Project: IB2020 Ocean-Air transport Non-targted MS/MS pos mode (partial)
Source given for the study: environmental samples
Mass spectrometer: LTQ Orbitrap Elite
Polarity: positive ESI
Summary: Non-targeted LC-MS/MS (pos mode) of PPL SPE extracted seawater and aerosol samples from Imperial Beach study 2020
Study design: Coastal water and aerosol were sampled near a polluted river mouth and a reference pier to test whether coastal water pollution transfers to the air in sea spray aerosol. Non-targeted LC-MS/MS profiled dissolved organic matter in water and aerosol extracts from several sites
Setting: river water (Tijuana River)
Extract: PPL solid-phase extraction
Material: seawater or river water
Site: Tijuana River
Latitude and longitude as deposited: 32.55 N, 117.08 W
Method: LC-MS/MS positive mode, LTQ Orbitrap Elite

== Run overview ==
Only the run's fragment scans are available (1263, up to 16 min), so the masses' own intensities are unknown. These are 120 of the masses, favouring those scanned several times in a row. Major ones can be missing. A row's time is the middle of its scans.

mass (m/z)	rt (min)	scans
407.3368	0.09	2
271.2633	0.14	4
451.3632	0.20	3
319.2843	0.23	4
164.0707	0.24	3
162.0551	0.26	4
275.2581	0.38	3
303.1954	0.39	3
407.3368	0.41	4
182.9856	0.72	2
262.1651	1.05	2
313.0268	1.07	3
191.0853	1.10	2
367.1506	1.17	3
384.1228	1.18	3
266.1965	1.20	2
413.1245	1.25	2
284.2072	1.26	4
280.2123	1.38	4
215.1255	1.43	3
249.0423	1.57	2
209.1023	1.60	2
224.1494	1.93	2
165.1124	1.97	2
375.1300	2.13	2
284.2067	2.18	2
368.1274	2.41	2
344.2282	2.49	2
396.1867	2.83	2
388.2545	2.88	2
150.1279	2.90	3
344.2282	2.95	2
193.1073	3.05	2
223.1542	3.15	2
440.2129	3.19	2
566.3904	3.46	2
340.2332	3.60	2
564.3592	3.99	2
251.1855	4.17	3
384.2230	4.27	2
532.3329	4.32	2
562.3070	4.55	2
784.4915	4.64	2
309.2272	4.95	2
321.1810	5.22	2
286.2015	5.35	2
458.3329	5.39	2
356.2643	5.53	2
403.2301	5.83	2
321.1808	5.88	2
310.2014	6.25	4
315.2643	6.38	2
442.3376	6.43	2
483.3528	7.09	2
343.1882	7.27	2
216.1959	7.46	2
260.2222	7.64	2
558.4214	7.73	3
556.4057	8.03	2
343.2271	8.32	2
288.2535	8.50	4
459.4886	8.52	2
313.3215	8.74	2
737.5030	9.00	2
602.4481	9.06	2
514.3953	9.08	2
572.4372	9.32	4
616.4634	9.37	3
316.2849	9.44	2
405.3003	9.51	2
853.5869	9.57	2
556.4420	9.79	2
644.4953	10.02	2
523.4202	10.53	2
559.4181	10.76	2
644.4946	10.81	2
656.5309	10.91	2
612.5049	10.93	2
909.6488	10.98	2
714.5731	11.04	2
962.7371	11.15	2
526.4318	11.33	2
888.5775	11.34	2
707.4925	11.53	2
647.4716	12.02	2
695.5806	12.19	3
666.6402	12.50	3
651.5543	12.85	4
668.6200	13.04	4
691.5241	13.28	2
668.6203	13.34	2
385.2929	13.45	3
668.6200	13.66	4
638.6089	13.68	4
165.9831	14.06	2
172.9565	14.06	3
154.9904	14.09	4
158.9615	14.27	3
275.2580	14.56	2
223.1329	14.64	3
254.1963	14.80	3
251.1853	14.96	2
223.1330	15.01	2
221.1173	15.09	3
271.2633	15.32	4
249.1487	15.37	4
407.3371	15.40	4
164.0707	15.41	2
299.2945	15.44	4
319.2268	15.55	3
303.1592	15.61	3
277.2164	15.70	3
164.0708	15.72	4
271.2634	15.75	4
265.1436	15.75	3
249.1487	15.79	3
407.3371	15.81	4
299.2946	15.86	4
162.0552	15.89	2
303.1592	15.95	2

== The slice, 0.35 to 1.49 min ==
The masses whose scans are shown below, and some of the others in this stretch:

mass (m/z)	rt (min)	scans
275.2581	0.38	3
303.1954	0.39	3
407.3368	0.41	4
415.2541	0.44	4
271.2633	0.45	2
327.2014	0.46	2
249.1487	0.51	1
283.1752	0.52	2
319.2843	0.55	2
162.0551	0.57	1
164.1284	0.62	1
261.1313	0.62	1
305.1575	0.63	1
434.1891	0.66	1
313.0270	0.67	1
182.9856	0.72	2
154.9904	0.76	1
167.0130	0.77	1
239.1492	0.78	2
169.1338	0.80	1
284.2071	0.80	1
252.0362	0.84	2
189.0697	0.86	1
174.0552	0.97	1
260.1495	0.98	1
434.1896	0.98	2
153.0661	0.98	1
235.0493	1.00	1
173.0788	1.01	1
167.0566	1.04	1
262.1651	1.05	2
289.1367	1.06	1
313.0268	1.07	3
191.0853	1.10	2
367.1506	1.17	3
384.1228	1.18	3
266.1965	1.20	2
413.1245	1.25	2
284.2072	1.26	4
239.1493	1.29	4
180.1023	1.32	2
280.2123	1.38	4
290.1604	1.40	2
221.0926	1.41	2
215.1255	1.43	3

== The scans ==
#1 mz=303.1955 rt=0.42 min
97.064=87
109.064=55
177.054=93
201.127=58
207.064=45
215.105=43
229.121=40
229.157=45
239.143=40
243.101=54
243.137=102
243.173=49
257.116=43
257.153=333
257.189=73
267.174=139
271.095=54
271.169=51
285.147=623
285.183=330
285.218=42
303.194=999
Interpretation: Composition C19H27O3+; not identified further. Estimated probability 0.92.
Peak formulas, by exact mass: 303.194: C19H27O3+ precursor | 285.183: C19H25O2+ loss of H2O | 271.169: C18H23O2+ loss of CH4O | 267.174: C19H23O+ loss of 2 H2O | 257.189: C18H25O+ loss of CH2O2 | 257.153: C17H21O2+ loss of C2H6O | 243.173: C17H23O+ loss of C2H4O2 | 243.137: C16H19O2+ loss of C3H8O | 229.157: C16H21O+ loss of C3H6O2 | 229.121: C15H17O2+ loss of C4H10O | 215.105: C14H15O2+ loss of C5H12O | 201.127: C14H17O+ | 177.054: C10H9O3+ | 109.064: C7H9O+ | 97.064: C6H9O+
Possible structures for C19H26O3 [M+H]+ (probability): formestane, CC12CCC3C(CCC4=C(O)C(=O)CCC43C)C1CCC2=O: 5% | 9alpha-hydroxy-androst-4-ene-3,17-dione, CC12CCC3(O)C(CCC4=CC(=O)CCC43C)C1CCC2=O: 5% | CC12CCC3C(CC=C4CC(=O)CCC43C)C1CC(O)C2=O: 4% | CC12CCC3C(CCC4=CC(=O)CCC43C)C1CC(=O)OC2: 3% | none of these: 83%

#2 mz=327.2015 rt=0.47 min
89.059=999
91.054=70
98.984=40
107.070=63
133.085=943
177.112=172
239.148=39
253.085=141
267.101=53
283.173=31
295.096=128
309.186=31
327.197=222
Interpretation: [M+H]+ of C14H30O8; probably heptaethylene glycol, OCCOCCOCCOCCOCCOCCOCCO or a near isomer. Estimated probability 0.83.
Peak formulas, by exact mass: 327.197: C14H31O8+ precursor | 177.112: C8H17O4+ | 133.085: C6H13O3+ | 107.070: C4H11O3+ | 91.054: C7H7+ | 89.059: C4H9O2+
Possible structures for C14H30O8 [M+H]+ (probability): heptaethylene glycol, OCCOCCOCCOCCOCCOCCOCCO: 44% | none of these: 56%

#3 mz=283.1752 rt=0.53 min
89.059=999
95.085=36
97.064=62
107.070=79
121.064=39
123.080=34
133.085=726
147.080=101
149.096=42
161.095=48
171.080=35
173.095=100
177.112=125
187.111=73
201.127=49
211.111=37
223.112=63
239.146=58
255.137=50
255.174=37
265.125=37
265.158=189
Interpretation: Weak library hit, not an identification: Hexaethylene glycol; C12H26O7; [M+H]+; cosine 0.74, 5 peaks. Candidate ion formulas, none certain: C12H27O7+ 0.68. The first would be C12H26O7 as [M+H]+. If C12H27O7+: assigned ions: 177.112 C8H17O4+, 149.096 C10H13O+, 147.080 C10H11O+, 133.085 C6H13O3+, 107.070 C4H11O3+, 97.064 C6H9O+, 89.059 C4H9O2+.

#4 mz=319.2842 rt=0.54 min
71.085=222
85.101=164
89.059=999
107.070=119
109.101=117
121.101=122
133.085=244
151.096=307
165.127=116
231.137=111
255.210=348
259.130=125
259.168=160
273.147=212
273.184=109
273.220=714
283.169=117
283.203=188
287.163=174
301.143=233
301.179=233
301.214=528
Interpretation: [M+H]+ of C18H38O4; probably Triethylene Glycol Monododecyl Ether, CCCCCCCCCCCCOCCOCCOCCO or a near isomer.

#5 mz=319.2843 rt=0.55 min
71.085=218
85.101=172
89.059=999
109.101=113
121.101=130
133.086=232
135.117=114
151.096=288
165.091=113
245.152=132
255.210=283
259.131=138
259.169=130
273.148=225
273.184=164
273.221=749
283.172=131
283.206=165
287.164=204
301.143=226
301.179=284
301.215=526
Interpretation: [M+H]+ of C18H38O4; probably Triethylene Glycol Monododecyl Ether, CCCCCCCCCCCCOCCOCCOCCO or a near isomer.

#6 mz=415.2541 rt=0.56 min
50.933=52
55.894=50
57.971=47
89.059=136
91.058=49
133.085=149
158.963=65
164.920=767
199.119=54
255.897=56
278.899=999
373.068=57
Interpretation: Composition C18H39O10+; not identified further. This scan alone may not settle the call. Much of the strong signal is not assigned to this ion.

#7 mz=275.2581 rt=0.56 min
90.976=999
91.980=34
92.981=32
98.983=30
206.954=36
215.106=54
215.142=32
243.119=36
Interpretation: Best ion formula, uncertain: C16H35O3+. Another ion of the same compound would help confirm this.

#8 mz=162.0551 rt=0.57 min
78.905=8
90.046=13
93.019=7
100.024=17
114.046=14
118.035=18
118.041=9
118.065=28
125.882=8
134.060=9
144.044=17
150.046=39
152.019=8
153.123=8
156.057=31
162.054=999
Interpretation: Composition C9H8NO2+; not identified further. This scan alone may not settle the call.

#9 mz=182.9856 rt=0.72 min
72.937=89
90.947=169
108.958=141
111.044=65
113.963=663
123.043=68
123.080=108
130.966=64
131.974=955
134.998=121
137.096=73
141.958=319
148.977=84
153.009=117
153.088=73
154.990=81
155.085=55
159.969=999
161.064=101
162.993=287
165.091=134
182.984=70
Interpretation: Reads as inorganic or metal-containing ion. This scan alone may not settle the call. Estimated probability 0.78.

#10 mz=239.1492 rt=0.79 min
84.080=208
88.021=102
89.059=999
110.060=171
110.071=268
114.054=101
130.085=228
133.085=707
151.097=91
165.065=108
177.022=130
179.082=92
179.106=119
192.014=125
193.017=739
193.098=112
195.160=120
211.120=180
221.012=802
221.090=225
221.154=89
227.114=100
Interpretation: Fragments with one fitting formula: 133.085 C6H13O3+, 130.085 C6H12NO2+, 114.054 C5H8NO2+, 110.071 C5H8N3+, 110.060 C6H8NO+, 89.059 C4H9O2+, 84.080 C5H10N+. Possible markers: 133.085 (polyethylene glycol unit), 110.071 (histidine immonium), 89.059 (polyethylene glycol unit).

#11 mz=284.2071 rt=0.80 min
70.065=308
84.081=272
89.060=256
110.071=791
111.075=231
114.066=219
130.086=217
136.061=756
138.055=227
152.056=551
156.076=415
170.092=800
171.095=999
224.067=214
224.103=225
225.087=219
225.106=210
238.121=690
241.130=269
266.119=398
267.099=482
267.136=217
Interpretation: Composition C12H30NO6+; not identified further. This scan alone may not settle the call.

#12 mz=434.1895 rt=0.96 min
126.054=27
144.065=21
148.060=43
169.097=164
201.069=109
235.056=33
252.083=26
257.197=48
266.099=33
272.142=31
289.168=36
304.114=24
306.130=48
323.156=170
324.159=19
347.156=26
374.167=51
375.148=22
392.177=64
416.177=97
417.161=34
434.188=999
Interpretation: Candidate ion formulas, none certain: C19H29N3NaO7+ 0.43. Neutral losses: NH3 to 417.161, H2O to 416.177, C2H2O to 392.177, C2H4O2 to 374.167. Fragments with one fitting formula: 169.097 C8H13N2O2+, 148.060 C5H10NO4+, 144.065 C6H10NO3+, 126.054 C6H8NO2+.

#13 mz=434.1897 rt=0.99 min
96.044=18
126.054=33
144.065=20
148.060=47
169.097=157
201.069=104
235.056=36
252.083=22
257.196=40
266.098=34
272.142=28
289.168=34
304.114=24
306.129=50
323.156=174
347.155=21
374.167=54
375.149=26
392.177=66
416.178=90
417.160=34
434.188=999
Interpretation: Candidate ion formulas, none certain: C25H28N3O2S+ 0.61; C19H29N3NaO7+ 0.16; C17H32N5O4S2+ 0.11. The first would be C25H27N3O2S as [M+H]+. If C25H28N3O2S+: assigned product ions: 417.160 C25H25N2O2S+, 416.178 C25H26N3OS+, 392.177 C23H26N3OS+, 374.167 C23H24N3S+, 347.155 C22H23N2S+, 323.156 C20H23N2S+, 306.129 C20H20NS+, 304.114 C20H18NS+, 289.168 C20H21N2+, 266.098 C17H16NS+, 252.083 C16H14NS+, 235.056 C16H11S+, 169.097 C8H13N2O2+, 126.054 C6H8NO2+, 96.044 C5H6NO+. Neutral losses: NH3 to 417.160, H2O to 416.178, C2H2O to 392.177, C2H4O2 to 374.167.

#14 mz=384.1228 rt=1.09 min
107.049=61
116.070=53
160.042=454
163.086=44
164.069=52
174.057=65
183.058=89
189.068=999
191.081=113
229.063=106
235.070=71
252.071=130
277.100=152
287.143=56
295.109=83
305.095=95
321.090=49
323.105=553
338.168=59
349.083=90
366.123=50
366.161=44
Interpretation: [M+H]+ of C16H21N3O6S; a weak lead is amoxicilloic acid, CC1(C)SC(C(NC(=O)C(N)c2ccc(O)cc2)C(=O)O)NC1C(=O)O or something close to it. Estimated probability 0.51. Likely class: Carboxylic acids and derivatives.
Peak formulas, by exact mass: 349.083: C16H17N2O5S+ loss of H2O + NH3 | 323.105: C15H19N2O4S+ loss of CH3NO2 | 321.090: C15H17N2O4S+ loss of CH5NO2 | 305.095: C15H17N2O3S+ loss of CH5NO3 | 295.109: C14H19N2O3S+ loss of C2H3NO3 | 277.100: C14H17N2O2S+ | 252.071: C15H12N2S+• | 235.070: C11H11N2O4+ | 229.063: C9H13N2O3S+ | 191.081: C10H11N2O2+ | 183.058: C8H11N2OS+ | 174.057: C7H12NO2S+ | 164.069: C9H10NO2+ | 163.086: C9H11N2O+ | 160.042: C6H10NO2S+ | 116.070: C5H10NO2+ | 107.049: C7H7O+

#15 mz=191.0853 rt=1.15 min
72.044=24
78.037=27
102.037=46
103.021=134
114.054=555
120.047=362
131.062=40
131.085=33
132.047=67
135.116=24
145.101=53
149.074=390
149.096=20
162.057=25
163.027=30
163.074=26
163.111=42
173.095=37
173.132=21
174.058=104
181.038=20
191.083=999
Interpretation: Likely formula C7H14N2O2S ([M+H]+, ion C7H15N2O2S+). Estimated probability 0.88.
Peak formulas, by exact mass: 191.083: C7H15N2O2S+ precursor | 174.058: C7H12NO2S+ loss of NH3 | 162.057: C6H12NO2S+ loss of CH3N | 149.074: C5H13N2OS+ loss of C2H2O | 132.047: C5H10NOS+ loss of C2H5NO | 131.062: C5H11N2S+ loss of C2H4O2 | 120.047: C4H10NOS+ loss of C3H5NO | 114.054: C5H8NO2+ loss of C2H7NS | 103.021: C4H7OS+ loss of C3H8N2O | 102.037: C4H8NS+ loss of C3H7NO2 | 78.037: C2H8NS+ | 72.044: C3H6NO+
Possible structures for C7H14N2O2S [M+H]+ (probability): S-[2-(3-aminopropanoylamino)ethyl] ethanethioate, CC(=O)SCCNC(=O)CCN: 38% | CC(=O)NCCC(=O)SCCN (in silico): 4% | none of these: 58%

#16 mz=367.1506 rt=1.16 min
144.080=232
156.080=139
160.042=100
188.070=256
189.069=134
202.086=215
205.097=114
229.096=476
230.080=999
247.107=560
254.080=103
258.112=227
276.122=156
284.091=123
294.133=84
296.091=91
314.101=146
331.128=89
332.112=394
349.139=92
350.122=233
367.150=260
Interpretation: [M+H]+ of C17H22N2O7; probably 1-beta-D-Glucopyranosyl-L-tryptophan, NC(Cc1cn(C2OC(CO)C(O)C(O)C2O)c2ccccc12)C(=O)O or a near isomer. Estimated probability 0.74.
Peak formulas, by exact mass: 367.150: C17H23N2O7+ precursor | 350.122: C17H20NO7+ loss of NH3 | 349.139: C17H21N2O6+ loss of H2O | 332.112: C17H18NO6+ loss of H2O + NH3 | 331.128: C17H19N2O5+ loss of 2 H2O | 314.101: C17H16NO5+ loss of 2 H2O + NH3 | 296.091: C17H14NO4+ | 294.133: C15H20NO5+ loss of C2H3NO2 | 284.091: C16H14NO4+ | 276.122: C15H18NO4+ loss of C2H5NO3 | 258.112: C15H16NO3+ | 254.080: C15H12NO3+ | 247.107: C13H15N2O3+ | 230.080: C13H12NO3+ | 229.096: C13H13N2O2+ | 205.097: C11H13N2O2+ | 202.086: C12H12NO2+ | 189.069: C15H9+ | 188.070: C11H10NO2+ | 156.080: C11H10N+ | 144.080: C10H10N+

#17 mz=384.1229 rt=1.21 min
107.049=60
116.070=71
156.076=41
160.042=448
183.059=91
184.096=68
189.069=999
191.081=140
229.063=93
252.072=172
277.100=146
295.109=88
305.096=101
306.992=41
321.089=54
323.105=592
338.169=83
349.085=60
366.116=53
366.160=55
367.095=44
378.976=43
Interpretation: [M+H]+ of C16H21N3O6S; a weak lead is amoxicilloic acid, CC1(C)SC(C(NC(=O)C(N)c2ccc(O)cc2)C(=O)O)NC1C(=O)O or something close to it. Estimated probability 0.50.
Peak formulas, by exact mass: 367.095: C16H19N2O6S+ loss of NH3 | 323.105: C15H19N2O4S+ loss of CH3NO2 | 321.089: C15H17N2O4S+ loss of CH5NO2 | 295.109: C14H19N2O3S+ loss of C2H3NO3 | 229.063: C9H13N2O3S+ | 191.081: C10H11N2O2+ | 184.096: C9H14NO3+ | 183.059: C8H11N2OS+ | 160.042: C6H10NO2S+ | 156.076: C6H10N3O2+ | 116.070: C5H10NO2+ | 107.049: C7H7O+

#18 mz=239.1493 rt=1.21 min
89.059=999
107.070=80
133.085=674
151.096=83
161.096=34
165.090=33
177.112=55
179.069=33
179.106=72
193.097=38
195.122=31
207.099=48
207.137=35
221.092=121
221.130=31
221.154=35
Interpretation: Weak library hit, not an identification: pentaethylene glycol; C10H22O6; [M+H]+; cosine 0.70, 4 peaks. Candidate ion formulas, none certain: C10H23O6+ 0.76. The first would be C10H22O6 as [M+H]+. If C10H23O6+: assigned ions: 177.112 C8H17O4+, 151.096 C6H15O4+, 133.085 C6H13O3+, 107.070 C4H11O3+, 89.059 C4H9O2+.

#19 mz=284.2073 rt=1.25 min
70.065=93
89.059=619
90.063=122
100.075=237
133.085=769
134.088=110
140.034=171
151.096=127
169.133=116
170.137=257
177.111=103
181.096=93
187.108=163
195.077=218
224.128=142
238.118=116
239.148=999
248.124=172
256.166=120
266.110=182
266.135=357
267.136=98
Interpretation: Composition C12H30NO6+; not identified further. Estimated probability 0.95. Likely class: Organooxygen compounds. This scan alone may not settle the call.
Peak formulas, by exact mass: 239.148: C10H23O6+ loss of C2H7N | 151.096: C6H15O4+ | 133.085: C6H13O3+ | 89.059: C4H9O2+

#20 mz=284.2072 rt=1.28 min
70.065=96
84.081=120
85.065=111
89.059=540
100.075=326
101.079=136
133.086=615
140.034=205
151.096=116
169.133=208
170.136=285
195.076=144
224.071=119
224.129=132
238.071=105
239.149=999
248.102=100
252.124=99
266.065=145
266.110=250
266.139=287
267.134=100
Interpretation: Composition C12H30NO6+; not identified further. This scan alone may not settle the call. Estimated probability 0.96.
Peak formulas, by exact mass: 239.149: C10H23O6+ loss of C2H7N | 151.096: C6H15O4+ | 133.086: C6H13O3+ | 89.059: C4H9O2+ | 85.065: C5H9O+

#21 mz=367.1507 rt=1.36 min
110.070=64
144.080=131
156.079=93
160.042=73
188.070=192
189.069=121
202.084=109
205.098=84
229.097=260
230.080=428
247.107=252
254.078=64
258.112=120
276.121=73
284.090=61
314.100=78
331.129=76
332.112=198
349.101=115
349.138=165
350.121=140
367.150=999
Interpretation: [M+H]+ of C17H22N2O7; best candidate, uncertain: Tryptophan 2-C-mannoside, NC(Cc1c(C2OC(CO)C(O)C(O)C2O)[nH]c2ccccc12)C(=O)O. Estimated probability 0.57.
Peak formulas, by exact mass: 367.150: C17H23N2O7+ precursor | 350.121: C17H20NO7+ loss of NH3 | 349.138: C17H21N2O6+ loss of H2O | 332.112: C17H18NO6+ loss of H2O + NH3 | 284.090: C16H14NO4+ | 276.121: C15H18NO4+ loss of C2H5NO3 | 258.112: C15H16NO3+ | 254.078: C12H14O6+• | 247.107: C13H15N2O3+ | 230.080: C13H12NO3+ | 229.097: C13H13N2O2+ | 202.084: C12H12NO2+ | 189.069: C15H9+ | 188.070: C11H10NO2+ | 144.080: C10H10N+
Possible structures for C17H22N2O7 [M+H]+ (probability): Tryptophan 2-C-mannoside, NC(Cc1c(C2OC(CO)C(O)C(O)C2O)[nH]c2ccccc12)C(=O)O: 57% | O=C(O)C1Cc2c([nH]c3ccccc23)C(C(O)C(O)C(O)C(O)CO)N1: 10% | 1-beta-D-Glucopyranosyl-L-tryptophan, NC(Cc1cn(C2OC(CO)C(O)C(O)C2O)c2ccccc12)C(=O)O: 6% | none of these: 27%

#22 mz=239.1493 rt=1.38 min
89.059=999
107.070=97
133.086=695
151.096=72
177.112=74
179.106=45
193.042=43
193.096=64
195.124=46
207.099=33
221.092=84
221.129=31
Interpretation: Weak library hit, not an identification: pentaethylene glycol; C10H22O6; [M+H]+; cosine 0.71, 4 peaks. Candidate ion formulas, none certain: C10H23O6+ 0.46. Fragments with one fitting formula: 151.096 C6H15O4+, 133.086 C6H13O3+, 107.070 C4H11O3+, 89.059 C4H9O2+. Possible markers: 133.086 (polyethylene glycol unit), 89.059 (polyethylene glycol unit).

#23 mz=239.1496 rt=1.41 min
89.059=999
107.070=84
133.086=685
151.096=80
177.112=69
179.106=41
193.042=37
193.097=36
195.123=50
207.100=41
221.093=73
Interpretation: [M+H]+ of C10H22O6; probably pentaethylene glycol, OCCOCCOCCOCCOCCO or a near isomer. Estimated probability 0.79.
Peak formulas, by exact mass: 177.112: C8H17O4+ loss of C2H6O2 | 151.096: C6H15O4+ loss of C4H8O2 | 133.086: C6H13O3+ | 107.070: C4H11O3+ | 89.059: C4H9O2+
Possible structures for C10H22O6 [M+H]+ (probability): pentaethylene glycol, OCCOCCOCCOCCOCCO: 49% | none of these: 51%

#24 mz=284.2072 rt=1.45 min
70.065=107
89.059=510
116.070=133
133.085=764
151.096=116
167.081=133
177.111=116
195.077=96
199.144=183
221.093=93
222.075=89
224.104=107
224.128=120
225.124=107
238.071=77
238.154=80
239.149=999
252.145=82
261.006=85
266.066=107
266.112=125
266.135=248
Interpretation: Likely formula C12H26O6 ([M+NH4]+, ion C12H30NO6+). Estimated probability 0.86. Likely class: Organooxygen compounds. This scan alone may not settle the call.
Peak formulas, by exact mass: 239.149: C10H23O6+ loss of C2H7N | 151.096: C6H15O4+ | 133.085: C6H13O3+ | 89.059: C4H9O2+
Possible structures for C12H26O6 [M+NH4]+ (probability): 3,6,9,12,15-Pentaoxaheptadecan-1-ol, CCOCCOCCOCCOCCOCCO: 49% | none of these: 51%

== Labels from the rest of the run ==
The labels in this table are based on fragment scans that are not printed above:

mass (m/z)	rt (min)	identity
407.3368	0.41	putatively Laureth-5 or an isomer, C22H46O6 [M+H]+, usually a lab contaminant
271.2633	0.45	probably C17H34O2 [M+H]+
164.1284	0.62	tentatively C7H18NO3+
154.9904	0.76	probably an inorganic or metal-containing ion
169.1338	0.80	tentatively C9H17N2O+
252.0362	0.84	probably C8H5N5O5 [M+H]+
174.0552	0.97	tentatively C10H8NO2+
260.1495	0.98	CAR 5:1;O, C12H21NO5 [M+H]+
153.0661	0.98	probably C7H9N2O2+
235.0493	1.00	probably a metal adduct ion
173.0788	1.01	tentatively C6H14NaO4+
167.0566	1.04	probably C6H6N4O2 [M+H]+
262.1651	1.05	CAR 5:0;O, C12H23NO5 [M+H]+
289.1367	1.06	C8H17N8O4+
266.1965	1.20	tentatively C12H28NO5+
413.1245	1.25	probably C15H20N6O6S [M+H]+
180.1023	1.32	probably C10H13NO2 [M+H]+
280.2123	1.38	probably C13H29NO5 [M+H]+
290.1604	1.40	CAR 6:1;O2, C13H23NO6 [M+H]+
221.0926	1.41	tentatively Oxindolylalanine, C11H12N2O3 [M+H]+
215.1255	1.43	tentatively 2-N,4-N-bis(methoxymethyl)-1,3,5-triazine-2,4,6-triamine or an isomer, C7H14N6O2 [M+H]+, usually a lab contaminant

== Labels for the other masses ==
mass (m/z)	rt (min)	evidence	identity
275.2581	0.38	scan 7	tentatively C16H35O3+
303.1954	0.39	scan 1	C19H27O3+
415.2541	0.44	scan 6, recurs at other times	probably C18H39O10+ (the spectrum may be mixed) (perhaps background, or a peak's tail)
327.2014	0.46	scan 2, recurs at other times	likely heptaethylene glycol or an isomer, C14H30O8 [M+H]+, usually a lab contaminant (perhaps background, or a peak's tail)
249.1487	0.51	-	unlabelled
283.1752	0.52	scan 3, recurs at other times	unlabelled (perhaps background, or a peak's tail)
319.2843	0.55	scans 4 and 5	likely Triethylene Glycol Monododecyl Ether or an isomer, C18H38O4 [M+H]+, usually a lab contaminant
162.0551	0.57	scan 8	probably C9H8NO2+
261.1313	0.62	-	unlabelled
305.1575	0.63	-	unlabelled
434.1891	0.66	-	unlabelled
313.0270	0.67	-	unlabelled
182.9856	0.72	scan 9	probably an inorganic or metal-containing ion
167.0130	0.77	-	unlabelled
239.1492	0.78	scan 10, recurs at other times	unlabelled (perhaps background, or a peak's tail)
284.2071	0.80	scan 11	probably C12H30NO6+
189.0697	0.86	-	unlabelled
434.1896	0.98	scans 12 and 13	unlabelled
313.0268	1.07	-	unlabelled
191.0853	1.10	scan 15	probably C7H14N2O2S [M+H]+
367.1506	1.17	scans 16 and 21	likely 1-beta-D-Glucopyranosyl-L-tryptophan or an isomer, C17H22N2O7 [M+H]+
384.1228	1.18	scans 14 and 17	tentatively amoxicilloic acid or an isomer, C16H21N3O6S [M+H]+
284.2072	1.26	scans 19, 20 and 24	probably C12H26O6 [M+NH4]+
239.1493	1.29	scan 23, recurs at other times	likely pentaethylene glycol or an isomer, C10H22O6 [M+H]+, usually a lab contaminant (perhaps background, or a peak's tail)